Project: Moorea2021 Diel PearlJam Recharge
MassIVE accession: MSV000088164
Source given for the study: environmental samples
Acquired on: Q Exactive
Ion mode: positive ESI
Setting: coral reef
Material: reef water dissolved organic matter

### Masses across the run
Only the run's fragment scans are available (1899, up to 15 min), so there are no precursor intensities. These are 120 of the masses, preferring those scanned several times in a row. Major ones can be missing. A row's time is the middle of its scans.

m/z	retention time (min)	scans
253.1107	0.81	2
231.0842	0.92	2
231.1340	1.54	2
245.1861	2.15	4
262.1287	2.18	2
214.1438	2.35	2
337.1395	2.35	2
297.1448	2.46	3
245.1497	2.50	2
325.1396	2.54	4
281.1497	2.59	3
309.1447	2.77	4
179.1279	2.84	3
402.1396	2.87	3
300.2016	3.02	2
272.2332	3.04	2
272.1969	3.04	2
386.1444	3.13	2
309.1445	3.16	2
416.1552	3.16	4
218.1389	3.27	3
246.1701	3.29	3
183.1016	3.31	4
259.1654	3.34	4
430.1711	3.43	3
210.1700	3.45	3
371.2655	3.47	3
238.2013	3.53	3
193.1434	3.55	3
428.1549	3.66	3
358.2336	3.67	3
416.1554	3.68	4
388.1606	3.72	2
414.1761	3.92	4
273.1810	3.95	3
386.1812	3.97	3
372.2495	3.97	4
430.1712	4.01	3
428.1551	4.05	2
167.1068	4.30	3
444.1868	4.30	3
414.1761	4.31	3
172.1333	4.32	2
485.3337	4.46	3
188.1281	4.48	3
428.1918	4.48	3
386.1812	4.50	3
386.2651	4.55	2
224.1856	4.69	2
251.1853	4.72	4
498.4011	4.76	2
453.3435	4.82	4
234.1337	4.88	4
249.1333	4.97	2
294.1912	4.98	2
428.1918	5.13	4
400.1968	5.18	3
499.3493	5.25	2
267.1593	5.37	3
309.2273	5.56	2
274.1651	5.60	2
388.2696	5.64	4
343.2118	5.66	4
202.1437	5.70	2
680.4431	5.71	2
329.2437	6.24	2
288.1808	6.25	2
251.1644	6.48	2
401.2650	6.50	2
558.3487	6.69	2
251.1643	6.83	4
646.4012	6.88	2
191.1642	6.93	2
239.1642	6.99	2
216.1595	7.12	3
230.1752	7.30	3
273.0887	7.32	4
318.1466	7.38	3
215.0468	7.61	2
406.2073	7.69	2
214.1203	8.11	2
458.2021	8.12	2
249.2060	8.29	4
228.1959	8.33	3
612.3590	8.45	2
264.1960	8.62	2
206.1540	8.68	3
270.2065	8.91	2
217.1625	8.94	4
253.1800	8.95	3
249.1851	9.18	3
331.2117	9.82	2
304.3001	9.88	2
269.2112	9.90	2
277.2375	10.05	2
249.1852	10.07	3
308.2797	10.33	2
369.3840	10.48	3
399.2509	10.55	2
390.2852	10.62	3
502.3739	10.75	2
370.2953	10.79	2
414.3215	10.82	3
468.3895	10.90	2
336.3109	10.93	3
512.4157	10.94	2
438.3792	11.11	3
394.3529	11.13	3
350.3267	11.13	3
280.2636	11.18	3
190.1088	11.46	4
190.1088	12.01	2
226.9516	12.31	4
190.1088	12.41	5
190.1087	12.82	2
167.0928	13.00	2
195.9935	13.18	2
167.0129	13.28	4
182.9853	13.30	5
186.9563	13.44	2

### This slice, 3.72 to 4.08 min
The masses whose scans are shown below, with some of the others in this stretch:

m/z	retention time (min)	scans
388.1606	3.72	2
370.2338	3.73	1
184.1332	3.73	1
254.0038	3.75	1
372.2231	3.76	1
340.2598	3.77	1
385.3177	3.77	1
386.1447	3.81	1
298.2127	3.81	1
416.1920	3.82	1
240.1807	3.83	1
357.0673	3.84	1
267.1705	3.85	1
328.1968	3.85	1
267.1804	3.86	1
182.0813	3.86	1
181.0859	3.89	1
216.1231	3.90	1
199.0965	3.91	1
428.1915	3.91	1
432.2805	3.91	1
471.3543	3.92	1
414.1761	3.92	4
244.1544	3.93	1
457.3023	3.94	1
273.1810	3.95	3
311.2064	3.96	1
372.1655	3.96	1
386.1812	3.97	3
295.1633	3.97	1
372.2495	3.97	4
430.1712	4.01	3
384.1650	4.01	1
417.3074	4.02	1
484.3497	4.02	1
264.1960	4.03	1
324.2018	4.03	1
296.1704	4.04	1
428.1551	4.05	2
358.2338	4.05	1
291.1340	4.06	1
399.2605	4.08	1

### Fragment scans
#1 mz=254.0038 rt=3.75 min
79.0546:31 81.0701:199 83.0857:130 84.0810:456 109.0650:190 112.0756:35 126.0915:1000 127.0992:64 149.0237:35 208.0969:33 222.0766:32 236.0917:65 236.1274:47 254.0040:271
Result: Unassigned.

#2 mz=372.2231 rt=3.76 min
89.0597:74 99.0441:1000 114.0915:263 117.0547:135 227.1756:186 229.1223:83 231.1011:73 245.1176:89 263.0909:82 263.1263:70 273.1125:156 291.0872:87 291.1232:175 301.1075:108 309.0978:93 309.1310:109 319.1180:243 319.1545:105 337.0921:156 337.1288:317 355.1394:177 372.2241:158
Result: Ion formula C15H34NO9+; adduct and structure open. A better scan would help confirm this. Much of the strong signal is not assigned to this ion.

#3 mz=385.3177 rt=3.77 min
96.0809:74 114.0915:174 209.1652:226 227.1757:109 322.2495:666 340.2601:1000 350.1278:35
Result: Mass differences fit C2H7N to 340.2601. Fragments with one fitting formula: 114.0915 C6H12NO+, 96.0809 C6H10N+. Candidate ion formulas, none certain: C20H41N4O3+, score 0.43.

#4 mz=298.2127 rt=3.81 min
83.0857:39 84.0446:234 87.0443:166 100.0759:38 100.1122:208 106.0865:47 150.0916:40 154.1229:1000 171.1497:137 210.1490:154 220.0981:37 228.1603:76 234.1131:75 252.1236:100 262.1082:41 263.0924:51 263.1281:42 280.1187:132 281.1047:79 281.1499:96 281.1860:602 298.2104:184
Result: Likely formula C15H27N3O3 ([M+H]+, ion C15H28N3O3+). Estimated probability 0.85.
Peak formulas, by exact mass:
- 84.0446 C4H6NO+
- 87.0443 C4H7O2+
- 100.1122 C6H14N+ (loss of C9H14N2O3)
- 106.0865 C4H12NO2+ (loss of C11H16N2O)
- 154.1229 C9H16NO+ (loss of C6H12N2O2)
- 171.1497 C9H19N2O+ (loss of C6H9NO2)
- 210.1490 C12H20NO2+ (loss of C3H8N2O)
- 228.1603 C12H22NO3+ (loss of C3H6N2)
- 281.1860 C15H25N2O3+ (loss of NH3)
- 298.2104 C15H28N3O3+ precursor

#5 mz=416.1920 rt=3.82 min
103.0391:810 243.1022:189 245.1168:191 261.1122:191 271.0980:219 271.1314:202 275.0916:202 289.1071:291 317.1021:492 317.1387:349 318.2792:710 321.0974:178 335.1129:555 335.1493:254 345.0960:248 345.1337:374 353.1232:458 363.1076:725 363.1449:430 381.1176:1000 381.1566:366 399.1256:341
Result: Likely formula C19H26O9 ([M+NH4]+, ion C19H30NO9+). Estimated probability 0.95.
Peak formulas, by exact mass:
- 103.0391 C4H7O3+
- 289.1071 C16H17O5+
- 317.1021 C17H17O6+
- 317.1387 C18H21O5+
- 321.0974 C16H17O7+
- 335.1129 C17H19O7+
- 335.1493 C18H23O6+
- 345.1337 C19H21O6+
- 353.1232 C17H21O8+
- 363.1449 C19H23O7+ (loss of 2 H2O + NH3)

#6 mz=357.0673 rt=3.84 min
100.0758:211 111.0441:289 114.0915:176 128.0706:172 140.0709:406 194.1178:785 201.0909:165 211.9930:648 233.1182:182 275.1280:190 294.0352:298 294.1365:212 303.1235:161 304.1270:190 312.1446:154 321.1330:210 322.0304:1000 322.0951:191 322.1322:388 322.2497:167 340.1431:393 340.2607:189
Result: Mass differences fit H2O + NH3 to 322.0304. Fragments with one fitting formula: 140.0709 C7H10NO2+, 128.0706 C6H10NO2+, 114.0915 C6H12NO+, 111.0441 C6H7O2+, 100.0758 C5H10NO+. Candidate ion formulas, none certain: C15H18ClN2O4S+, score 0.32; C14H18N2O5PS+, score 0.18.

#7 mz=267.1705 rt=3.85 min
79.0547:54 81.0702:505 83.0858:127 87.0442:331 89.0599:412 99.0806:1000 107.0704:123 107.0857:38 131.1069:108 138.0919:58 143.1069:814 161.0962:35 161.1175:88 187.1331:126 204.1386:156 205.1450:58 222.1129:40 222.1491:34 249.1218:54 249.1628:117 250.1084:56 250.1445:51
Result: Ion formula C14H23N2O3+; adduct and structure open. Estimated probability 0.99.
Peak formulas, by exact mass:
- 79.0547 C6H7+ (loss of C8H16N2O3)
- 81.0702 C6H9+ (loss of C8H14N2O3)
- 83.0858 C6H11+ (loss of C8H12N2O3)
- 87.0442 C4H7O2+ (loss of C10H16N2O)
- 99.0806 C6H11O+ (loss of C8H12N2O2)
- 107.0704 C4H11O3+ (loss of C10H12N2)
- 131.1069 C7H15O2+ (loss of C7H8N2O)
- 138.0919 C8H12NO+ (loss of C6H11NO2)
- 143.1069 C8H15O2+ (loss of C6H8N2O)
- 161.1175 C8H17O3+ (loss of C6H6N2)
- 187.1331 C10H19O3+ (loss of C4H4N2)
- 204.1386 C13H18NO+ (loss of CH5NO2)
- 250.1445 C14H20NO3+ (loss of NH3)

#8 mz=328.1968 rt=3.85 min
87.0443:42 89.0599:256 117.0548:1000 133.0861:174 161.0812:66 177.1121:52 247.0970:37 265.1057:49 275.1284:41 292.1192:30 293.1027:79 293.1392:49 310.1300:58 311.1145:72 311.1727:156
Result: [M+NH4]+ of C13H26O8; a weak lead is COC(=O)COCCOCCOCCOCCOCCO or something close to it. Estimated probability 0.52.
Possible structures for C13H26O8 [M+NH4]+ (probability):
- COC(=O)COCCOCCOCCOCCOCCO (0.24)
- something else (0.76)
Peak formulas, by exact mass:
- 87.0443 C4H7O2+
- 89.0599 C4H9O2+
- 117.0548 C5H9O3+
- 133.0861 C6H13O3+ (loss of C7H17NO5)
- 161.0812 C7H13O4+
- 177.1121 C8H17O4+ (loss of C5H13NO4)

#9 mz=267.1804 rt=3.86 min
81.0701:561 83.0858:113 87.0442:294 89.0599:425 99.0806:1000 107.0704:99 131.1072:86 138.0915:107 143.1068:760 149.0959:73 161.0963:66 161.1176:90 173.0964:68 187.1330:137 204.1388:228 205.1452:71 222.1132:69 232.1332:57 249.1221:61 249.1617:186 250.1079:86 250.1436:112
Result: Likely formula C12H26O6 ([M+H]+, ion C12H27O6+). Estimated probability 0.98.
Peak formulas, by exact mass:
- 81.0701 C6H9+
- 83.0858 C6H11+
- 87.0442 C4H7O2+
- 89.0599 C4H9O2+ (loss of C8H18O4)
- 99.0806 C6H11O+
- 107.0704 C4H11O3+ (loss of C8H16O3)
- 131.1072 C7H15O2+ (loss of C5H12O4)
- 143.1068 C8H15O2+
- 149.0959 C10H13O+
- 161.1176 C8H17O3+ (loss of C4H10O3)
- 187.1330 C10H19O3+

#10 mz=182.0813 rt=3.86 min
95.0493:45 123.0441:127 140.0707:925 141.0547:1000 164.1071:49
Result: Ion formula C9H12NO3+; adduct and structure open. Estimated probability 1.00.
Peak formulas, by exact mass:
- 95.0493 C6H7O+ (loss of C3H5NO2)
- 123.0441 C7H7O2+ (loss of C2H5NO)
- 140.0707 C7H10NO2+ (loss of C2H2O)
- 141.0547 C7H9O3+ (loss of C2H3N)

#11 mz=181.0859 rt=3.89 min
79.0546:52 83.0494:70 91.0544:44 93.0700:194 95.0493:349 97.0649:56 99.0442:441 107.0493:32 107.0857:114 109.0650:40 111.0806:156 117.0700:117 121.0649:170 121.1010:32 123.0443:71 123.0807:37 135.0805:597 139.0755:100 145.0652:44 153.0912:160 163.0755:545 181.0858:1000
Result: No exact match. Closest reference: 3,4-dihydroxyphenylglycol, OCC(O)c1ccc(O)c(O)c1 ([M+H-H2O]+ 153.0546), shifted by +28.0313 (+C2H4). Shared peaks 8, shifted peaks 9. That gives C10H13O3+. Treat the relationship as a lead only.
Peak formulas, by exact mass:
- 79.0546 C6H7+ (loss of C4H6O3)
- 83.0494 C5H7O+ (loss of C5H6O2)
- 93.0700 C7H9+ (loss of C3H4O3)
- 95.0493 C6H7O+ (loss of C4H6O2)
- 97.0649 C6H9O+ (loss of C4H4O2)
- 107.0493 C7H7O+ (loss of C3H6O2)
- 107.0857 C8H11+ (loss of C2H2O3)
- 111.0806 C7H11O+ (loss of C3H2O2)
- 121.0649 C8H9O+ (loss of C2H4O2)
- 123.0443 C7H7O2+ (loss of C3H6O)
- 123.0807 C8H11O+ (loss of C2H2O2)
- 135.0805 C9H11O+ (loss of CH2O2)
- 139.0755 C8H11O2+ (loss of C2H2O)
- 153.0912 C9H13O2+ (loss of CO)
- 163.0755 C10H11O2+ (loss of H2O)
- 181.0858 C10H13O3+ precursor

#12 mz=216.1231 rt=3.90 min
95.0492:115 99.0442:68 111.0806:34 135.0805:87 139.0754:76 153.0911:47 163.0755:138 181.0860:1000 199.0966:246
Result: Ion formula C10H18NO4+; adduct and structure open. Estimated probability 1.00.
Peak formulas, by exact mass:
- 95.0492 C6H7O+ (loss of C4H11NO3)
- 99.0442 C5H7O2+ (loss of C5H11NO2)
- 135.0805 C9H11O+
- 139.0754 C8H11O2+ (loss of C2H7NO2)
- 153.0911 C9H13O2+ (loss of CH5NO2)
- 163.0755 C10H11O2+ (loss of 2 H2O + NH3)
- 181.0860 C10H13O3+ (loss of H2O + NH3)
- 199.0966 C10H15O4+ (loss of NH3)

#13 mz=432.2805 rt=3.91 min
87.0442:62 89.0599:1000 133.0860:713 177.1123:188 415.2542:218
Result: Likely Nonaethylene glycol, OCCOCCOCCOCCOCCOCCOCCOCCOCCO (C18H38O10, [M+NH4]+). Estimated probability 0.88.
Possible structures for C18H38O10 [M+NH4]+ (probability):
- Nonaethylene glycol, OCCOCCOCCOCCOCCOCCOCCOCCOCCO (0.88)
- something else (0.12)
Peak formulas, by exact mass:
- 87.0442 C4H7O2+
- 89.0599 C4H9O2+ from *CCOCCO
- 133.0860 C6H13O3+ from *CCOCCOCCO
- 177.1123 C8H17O4+ from *CCOCCOCCOCCO
- 415.2542 C18H39O10+ (loss of NH3)

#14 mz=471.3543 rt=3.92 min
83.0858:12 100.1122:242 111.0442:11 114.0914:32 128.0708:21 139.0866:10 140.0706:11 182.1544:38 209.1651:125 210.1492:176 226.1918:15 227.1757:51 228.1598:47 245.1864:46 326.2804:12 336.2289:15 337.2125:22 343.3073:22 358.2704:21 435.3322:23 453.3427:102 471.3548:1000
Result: [M+H]+ of C24H46N4O5; a weak lead is NCCCCCCNC(=O)CCCCC(=O)NCCCCCCNC(=O)CCCCC(=O)O or something close to it. Estimated probability 0.52.
Possible structures for C24H46N4O5 [M+H]+ (probability):
- NCCCCCCNC(=O)CCCCC(=O)NCCCCCCNC(=O)CCCCC(=O)O (0.40)
- something else (0.60)
Peak formulas, by exact mass:
- 83.0858 C6H11+
- 100.1122 C6H14N+
- 111.0442 C6H7O2+
- 114.0914 C6H12NO+
- 128.0708 C6H10NO2+
- 139.0866 C7H11N2O+
- 140.0706 C7H10NO2+
- 182.1544 C11H20NO+
- 209.1651 C12H21N2O+
- 210.1492 C12H20NO2+
- 226.1918 C12H24N3O+
- 227.1757 C12H23N2O2+
- 228.1598 C12H22NO3+
- 245.1864 C12H25N2O3+
- 326.2804 C18H36N3O2+ (loss of C6H11NO3)
- 343.3073 C18H39N4O2+ (loss of C6H8O3)
- 358.2704 C18H36N3O4+ (loss of C6H11NO)
- 435.3322 C24H43N4O3+ (loss of 2 H2O)
- 453.3427 C24H45N4O4+ (loss of H2O)
- 471.3548 C24H47N4O5+ precursor

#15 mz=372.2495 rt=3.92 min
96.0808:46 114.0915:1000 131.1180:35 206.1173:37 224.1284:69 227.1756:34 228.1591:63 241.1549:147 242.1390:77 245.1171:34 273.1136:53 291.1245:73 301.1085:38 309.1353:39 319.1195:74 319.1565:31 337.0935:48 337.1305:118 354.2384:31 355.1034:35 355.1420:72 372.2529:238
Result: Likely formula C18H33N3O5 ([M+H]+, ion C18H34N3O5+). Estimated probability 0.96.
Peak formulas, by exact mass:
- 96.0808 C6H10N+
- 114.0915 C6H12NO+
- 224.1284 C12H18NO3+ (loss of C6H16N2O2)
- 228.1591 C12H22NO3+ (loss of C6H12N2O2)
- 241.1549 C12H21N2O3+ (loss of C6H13NO2)
- 242.1390 C12H20NO4+ (loss of C6H14N2O)
- 372.2529 C18H34N3O5+ precursor

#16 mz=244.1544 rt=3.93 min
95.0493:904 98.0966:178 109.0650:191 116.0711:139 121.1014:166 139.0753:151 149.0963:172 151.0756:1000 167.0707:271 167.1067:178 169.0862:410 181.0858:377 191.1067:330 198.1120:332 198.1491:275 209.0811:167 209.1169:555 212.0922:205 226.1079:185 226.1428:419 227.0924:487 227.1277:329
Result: Ion formula C12H22NO4+; adduct and structure open. Estimated probability 1.00.
Peak formulas, by exact mass:
- 95.0493 C6H7O+ (loss of C6H15NO3)
- 109.0650 C7H9O+ (loss of C5H13NO3)
- 121.1014 C9H13+ (loss of C3H9NO4)
- 139.0753 C8H11O2+ (loss of C4H11NO2)
- 149.0963 C10H13O+
- 151.0756 C9H11O2+
- 167.0707 C9H11O3+
- 167.1067 C10H15O2+ (loss of C2H7NO2)
- 169.0862 C9H13O3+ (loss of C3H9NO)
- 181.0858 C10H13O3+
- 191.1067 C12H15O2+ (loss of 2 H2O + NH3)
- 198.1120 C10H16NO3+ (loss of C2H6O)
- 198.1491 C11H20NO2+ (loss of CH2O2)
- 209.1169 C12H17O3+ (loss of H2O + NH3)
- 227.1277 C12H19O4+ (loss of NH3)

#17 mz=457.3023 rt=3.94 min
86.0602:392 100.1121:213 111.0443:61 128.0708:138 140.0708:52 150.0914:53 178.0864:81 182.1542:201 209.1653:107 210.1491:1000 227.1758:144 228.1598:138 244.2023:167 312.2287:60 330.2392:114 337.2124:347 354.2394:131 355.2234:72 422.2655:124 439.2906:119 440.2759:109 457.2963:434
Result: Likely formula C22H40N4O6 ([M+H]+, ion C22H41N4O6+). Estimated probability 0.98.
Possible structures for C22H40N4O6 [M+H]+ (probability):
- NC(=O)CCCCC(=O)NCCCCCCNC(=O)CCCCC(=O)NCCCC(=O)O (in silico) (0.16)
- something else (0.84)
Peak formulas, by exact mass:
- 86.0602 C4H8NO+
- 100.1121 C6H14N+
- 111.0443 C6H7O2+
- 128.0708 C6H10NO2+
- 140.0708 C7H10NO2+
- 150.0914 C9H12NO+
- 178.0864 C10H12NO2+
- 182.1542 C11H20NO+
- 209.1653 C12H21N2O+
- 210.1491 C12H20NO2+
- 227.1758 C12H23N2O2+
- 228.1598 C12H22NO3+
- 244.2023 C12H26N3O2+
- 312.2287 C16H30N3O3+ (loss of C6H11NO3)
- 330.2392 C16H32N3O4+ (loss of C6H9NO2)
- 337.2124 C18H29N2O4+ (loss of C4H12N2O2)
- 354.2394 C18H32N3O4+ (loss of C4H9NO2)
- 355.2234 C18H31N2O5+ (loss of C4H10N2O)
- 422.2655 C22H36N3O5+ (loss of H2O + NH3)
- 439.2906 C22H39N4O5+ (loss of H2O)
- 440.2759 C22H38N3O6+ (loss of NH3)

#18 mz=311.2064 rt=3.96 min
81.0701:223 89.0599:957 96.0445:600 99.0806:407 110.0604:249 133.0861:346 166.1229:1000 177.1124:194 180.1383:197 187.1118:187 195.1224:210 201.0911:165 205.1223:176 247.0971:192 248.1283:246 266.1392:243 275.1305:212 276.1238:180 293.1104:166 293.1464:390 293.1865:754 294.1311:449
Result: Likely formula C14H30O7 ([M+H]+, ion C14H31O7+).

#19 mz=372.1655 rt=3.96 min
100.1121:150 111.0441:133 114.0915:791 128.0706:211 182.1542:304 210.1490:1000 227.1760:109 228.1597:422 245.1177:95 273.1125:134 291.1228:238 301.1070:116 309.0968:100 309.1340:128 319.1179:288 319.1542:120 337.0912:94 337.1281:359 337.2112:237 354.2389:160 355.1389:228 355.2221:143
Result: Ion formula C17H26NO8+; adduct and structure open. Estimated probability 0.91.
Peak formulas, by exact mass:
- 111.0441 C6H7O2+
- 182.1542 C11H20NO+ (loss of C6H6O7)
- 210.1490 C12H20NO2+ (loss of C5H6O6)
- 228.1597 C12H22NO3+ (loss of C5H4O5)
- 245.1177 C15H17O3+
- 273.1125 C16H17O4+
- 291.1228 C16H19O5+
- 301.1070 C17H17O5+
- 309.0968 C15H17O7+
- 309.1340 C16H21O6+ (loss of CH5NO2)
- 319.1179 C17H19O6+ (loss of 2 H2O + NH3)
- 337.1281 C17H21O7+ (loss of H2O + NH3)
- 355.1389 C17H23O8+ (loss of NH3)

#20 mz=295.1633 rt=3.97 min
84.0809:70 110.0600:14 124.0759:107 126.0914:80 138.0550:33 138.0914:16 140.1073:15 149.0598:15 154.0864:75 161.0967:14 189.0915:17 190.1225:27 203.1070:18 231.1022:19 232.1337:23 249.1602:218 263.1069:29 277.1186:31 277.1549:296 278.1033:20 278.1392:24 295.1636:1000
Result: Ion formula probably C13H24N2NaO4+. This ion alone may not settle the call.

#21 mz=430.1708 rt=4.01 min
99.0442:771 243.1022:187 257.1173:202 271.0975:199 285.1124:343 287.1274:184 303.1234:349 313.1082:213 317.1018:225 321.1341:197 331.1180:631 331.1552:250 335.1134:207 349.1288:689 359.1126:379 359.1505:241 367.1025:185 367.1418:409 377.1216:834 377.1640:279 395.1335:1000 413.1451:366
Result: Likely formula C19H24O10 ([M+NH4]+, ion C19H28NO10+). Estimated probability 0.97.
Peak formulas, by exact mass:
- 99.0442 C5H7O2+
- 257.1173 C16H17O3+
- 271.0975 C16H15O4+
- 285.1124 C17H17O4+
- 287.1274 C17H19O4+
- 303.1234 C17H19O5+
- 313.1082 C18H17O5+
- 317.1018 C17H17O6+
- 321.1341 C17H21O6+ (loss of C2H7NO4)
- 331.1180 C18H19O6+
- 335.1134 C17H19O7+
- 349.1288 C18H21O7+
- 359.1126 C19H19O7+
- 367.1025 C17H19O9+
- 395.1335 C19H23O9+ (loss of H2O + NH3)
- 413.1451 C19H25O10+ (loss of NH3)

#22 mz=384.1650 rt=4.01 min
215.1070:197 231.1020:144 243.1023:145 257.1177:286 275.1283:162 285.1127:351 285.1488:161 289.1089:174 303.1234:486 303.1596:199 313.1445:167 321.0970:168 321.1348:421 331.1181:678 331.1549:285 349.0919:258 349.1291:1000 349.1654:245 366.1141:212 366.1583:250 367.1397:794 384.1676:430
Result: Likely formula C18H22O8 ([M+NH4]+, ion C18H26NO8+). Estimated probability 0.97.
Peak formulas, by exact mass:
- 215.1070 C14H15O2+ (loss of C4H11NO6)
- 231.1020 C14H15O3+ (loss of C4H11NO5)
- 243.1023 C15H15O3+
- 257.1177 C16H17O3+
- 275.1283 C16H19O4+ (loss of C2H7NO4)
- 285.1127 C17H17O4+
- 303.1234 C17H19O5+
- 321.0970 C16H17O7+
- 331.1181 C18H19O6+ (loss of 2 H2O + NH3)
- 349.1291 C18H21O7+ (loss of H2O + NH3)
- 367.1397 C18H23O8+ (loss of NH3)
- 384.1676 C18H26NO8+ precursor

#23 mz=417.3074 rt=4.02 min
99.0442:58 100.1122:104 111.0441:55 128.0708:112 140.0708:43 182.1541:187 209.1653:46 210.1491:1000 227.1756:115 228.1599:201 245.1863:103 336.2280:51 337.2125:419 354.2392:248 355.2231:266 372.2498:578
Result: Ion formula probably C20H41N4O5+. A better scan would help confirm this. Estimated probability 0.71.
Peak formulas, by exact mass:
- 99.0442 C5H7O2+
- 100.1122 C6H14N+
- 111.0441 C6H7O2+
- 128.0708 C6H10NO2+
- 140.0708 C7H10NO2+
- 182.1541 C11H20NO+
- 209.1653 C12H21N2O+
- 210.1491 C12H20NO2+
- 227.1756 C12H23N2O2+ (loss of C8H18N2O3)
- 228.1599 C12H22NO3+ (loss of C8H19N3O2)
- 245.1863 C12H25N2O3+ (loss of C8H16N2O2)
- 336.2280 C18H30N3O3+
- 354.2392 C18H32N3O4+
- 372.2498 C18H34N3O5+ (loss of C2H7N)

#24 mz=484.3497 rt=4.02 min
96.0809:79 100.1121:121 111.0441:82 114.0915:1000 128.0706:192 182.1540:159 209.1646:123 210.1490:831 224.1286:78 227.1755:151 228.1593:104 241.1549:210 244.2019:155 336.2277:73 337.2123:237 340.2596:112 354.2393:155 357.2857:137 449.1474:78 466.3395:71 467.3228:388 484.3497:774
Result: Likely formula C24H45N5O5 ([M+H]+, ion C24H46N5O5+). Estimated probability 0.98.
Peak formulas, by exact mass:
- 96.0809 C6H10N+
- 100.1121 C6H14N+
- 111.0441 C6H7O2+
- 114.0915 C6H12NO+
- 128.0706 C6H10NO2+
- 182.1540 C11H20NO+
- 209.1646 C12H21N2O+
- 210.1490 C12H20NO2+
- 224.1286 C12H18NO3+
- 227.1755 C12H23N2O2+
- 228.1593 C12H22NO3+
- 241.1549 C12H21N2O3+
- 244.2019 C12H26N3O2+
- 336.2277 C18H30N3O3+ (loss of C6H16N2O2)
- 337.2123 C18H29N2O4+ (loss of C6H17N3O)
- 340.2596 C18H34N3O3+ (loss of C6H12N2O2)
- 354.2393 C18H32N3O4+ (loss of C6H14N2O)
- 357.2857 C18H37N4O3+ (loss of C6H9NO2)
- 466.3395 C24H44N5O4+ (loss of H2O)
- 467.3228 C24H43N4O5+ (loss of NH3)
- 484.3497 C24H46N5O5+ precursor

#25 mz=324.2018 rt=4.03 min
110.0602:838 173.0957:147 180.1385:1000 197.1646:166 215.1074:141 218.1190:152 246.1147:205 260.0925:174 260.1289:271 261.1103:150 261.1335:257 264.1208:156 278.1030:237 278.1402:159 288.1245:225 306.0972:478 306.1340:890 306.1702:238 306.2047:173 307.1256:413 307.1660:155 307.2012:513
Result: Ion formula C14H30NO7+; adduct and structure open. A better scan would help confirm this.

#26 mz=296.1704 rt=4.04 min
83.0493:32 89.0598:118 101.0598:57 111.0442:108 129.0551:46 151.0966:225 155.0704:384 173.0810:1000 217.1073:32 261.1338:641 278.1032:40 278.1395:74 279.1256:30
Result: Ion formula C12H26NO7+; adduct and structure open. Estimated probability 0.99.
Peak formulas, by exact mass:
- 89.0598 C4H9O2+
- 101.0598 C5H9O2+ (loss of C7H17NO5)
- 111.0442 C6H7O2+
- 129.0551 C6H9O3+
- 151.0966 C6H15O4+ (loss of C6H11NO3)
- 155.0704 C8H11O3+
- 261.1338 C12H21O6+ (loss of H2O + NH3)

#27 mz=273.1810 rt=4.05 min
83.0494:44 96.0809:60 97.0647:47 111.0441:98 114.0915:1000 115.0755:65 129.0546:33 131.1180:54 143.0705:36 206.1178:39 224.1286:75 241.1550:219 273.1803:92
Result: Likely formula C13H24N2O4 ([M+H]+, ion C13H25N2O4+). Estimated probability 0.98. Likely class: Fatty Acyls.
Possible structures for C13H24N2O4 [M+H]+ (probability):
- NC(=O)CCCCCNC(=O)CCCCCC(=O)O (in silico) (0.07)
- COC(=O)CCCCC(=O)NCCCCCC(N)=O (in silico) (0.05)
- something else (0.88)
Peak formulas, by exact mass:
- 83.0494 C5H7O+ (loss of C8H18N2O3)
- 96.0809 C6H10N+ (loss of C7H15NO4)
- 97.0647 C6H9O+ (loss of C7H16N2O3)
- 111.0441 C6H7O2+ (loss of C7H18N2O2)
- 114.0915 C6H12NO+ (loss of C7H13NO3)
- 115.0755 C6H11O2+ (loss of C7H14N2O2)
- 131.1180 C6H15N2O+ (loss of C7H10O3)
- 224.1286 C12H18NO3+
- 241.1550 C12H21N2O3+ (loss of CH4O)
- 273.1803 C13H25N2O4+ precursor

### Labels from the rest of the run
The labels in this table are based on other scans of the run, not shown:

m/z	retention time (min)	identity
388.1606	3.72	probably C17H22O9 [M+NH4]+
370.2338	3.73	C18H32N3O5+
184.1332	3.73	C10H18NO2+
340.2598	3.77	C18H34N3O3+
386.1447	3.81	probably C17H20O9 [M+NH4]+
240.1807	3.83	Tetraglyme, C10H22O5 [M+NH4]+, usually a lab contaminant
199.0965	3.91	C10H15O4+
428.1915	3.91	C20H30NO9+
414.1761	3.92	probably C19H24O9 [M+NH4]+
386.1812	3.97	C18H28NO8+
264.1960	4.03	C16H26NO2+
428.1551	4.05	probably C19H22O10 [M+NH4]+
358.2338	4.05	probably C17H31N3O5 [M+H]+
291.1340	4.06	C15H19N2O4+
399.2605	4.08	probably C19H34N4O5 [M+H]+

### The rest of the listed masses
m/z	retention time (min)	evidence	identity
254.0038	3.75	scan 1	unassigned
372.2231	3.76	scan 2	probably C15H34NO9+ (the spectrum may be mixed)
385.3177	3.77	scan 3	unassigned
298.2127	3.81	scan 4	probably C15H27N3O3 [M+H]+
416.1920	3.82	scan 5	probably C19H26O9 [M+NH4]+
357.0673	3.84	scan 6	unassigned
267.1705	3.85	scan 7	C14H23N2O3+
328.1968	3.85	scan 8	tentatively COC(=O)COCCOCCOCCOCCOCCO or an isomer, C13H26O8 [M+NH4]+, usually a lab contaminant
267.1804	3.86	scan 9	probably C12H26O6 [M+H]+
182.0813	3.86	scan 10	C9H12NO3+
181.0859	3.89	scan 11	C10H13O3+
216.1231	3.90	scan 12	C10H18NO4+
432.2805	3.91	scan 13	likely Nonaethylene glycol, C18H38O10 [M+NH4]+, usually a lab contaminant
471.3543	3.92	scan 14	tentatively NCCCCCCNC(=O)CCCCC(=O)NCCCCCCNC(=O)CCCCC(=O)O or an isomer, C24H46N4O5 [M+H]+, usually a lab contaminant
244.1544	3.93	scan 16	C12H22NO4+
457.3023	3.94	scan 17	probably C22H40N4O6 [M+H]+
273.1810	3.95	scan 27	probably C13H24N2O4 [M+H]+
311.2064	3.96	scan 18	probably C14H30O7 [M+H]+
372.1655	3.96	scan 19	C17H26NO8+
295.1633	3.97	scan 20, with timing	probably [M+Na]+ of the molecule that gives 273.1810 (C13H24N2O4)
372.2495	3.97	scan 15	probably C18H33N3O5 [M+H]+
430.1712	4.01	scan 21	probably C19H24O10 [M+NH4]+
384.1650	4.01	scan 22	probably C18H22O8 [M+NH4]+
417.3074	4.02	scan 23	tentatively C20H41N4O5+
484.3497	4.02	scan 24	probably C24H45N5O5 [M+H]+
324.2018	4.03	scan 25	probably C14H30NO7+
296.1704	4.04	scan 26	C12H26NO7+

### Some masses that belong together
- At 3.95 min, 2 masses probably come from one molecule, C13H24N2O4: 273.1810 [M+H]+ and 295.1633 [M+Na]+.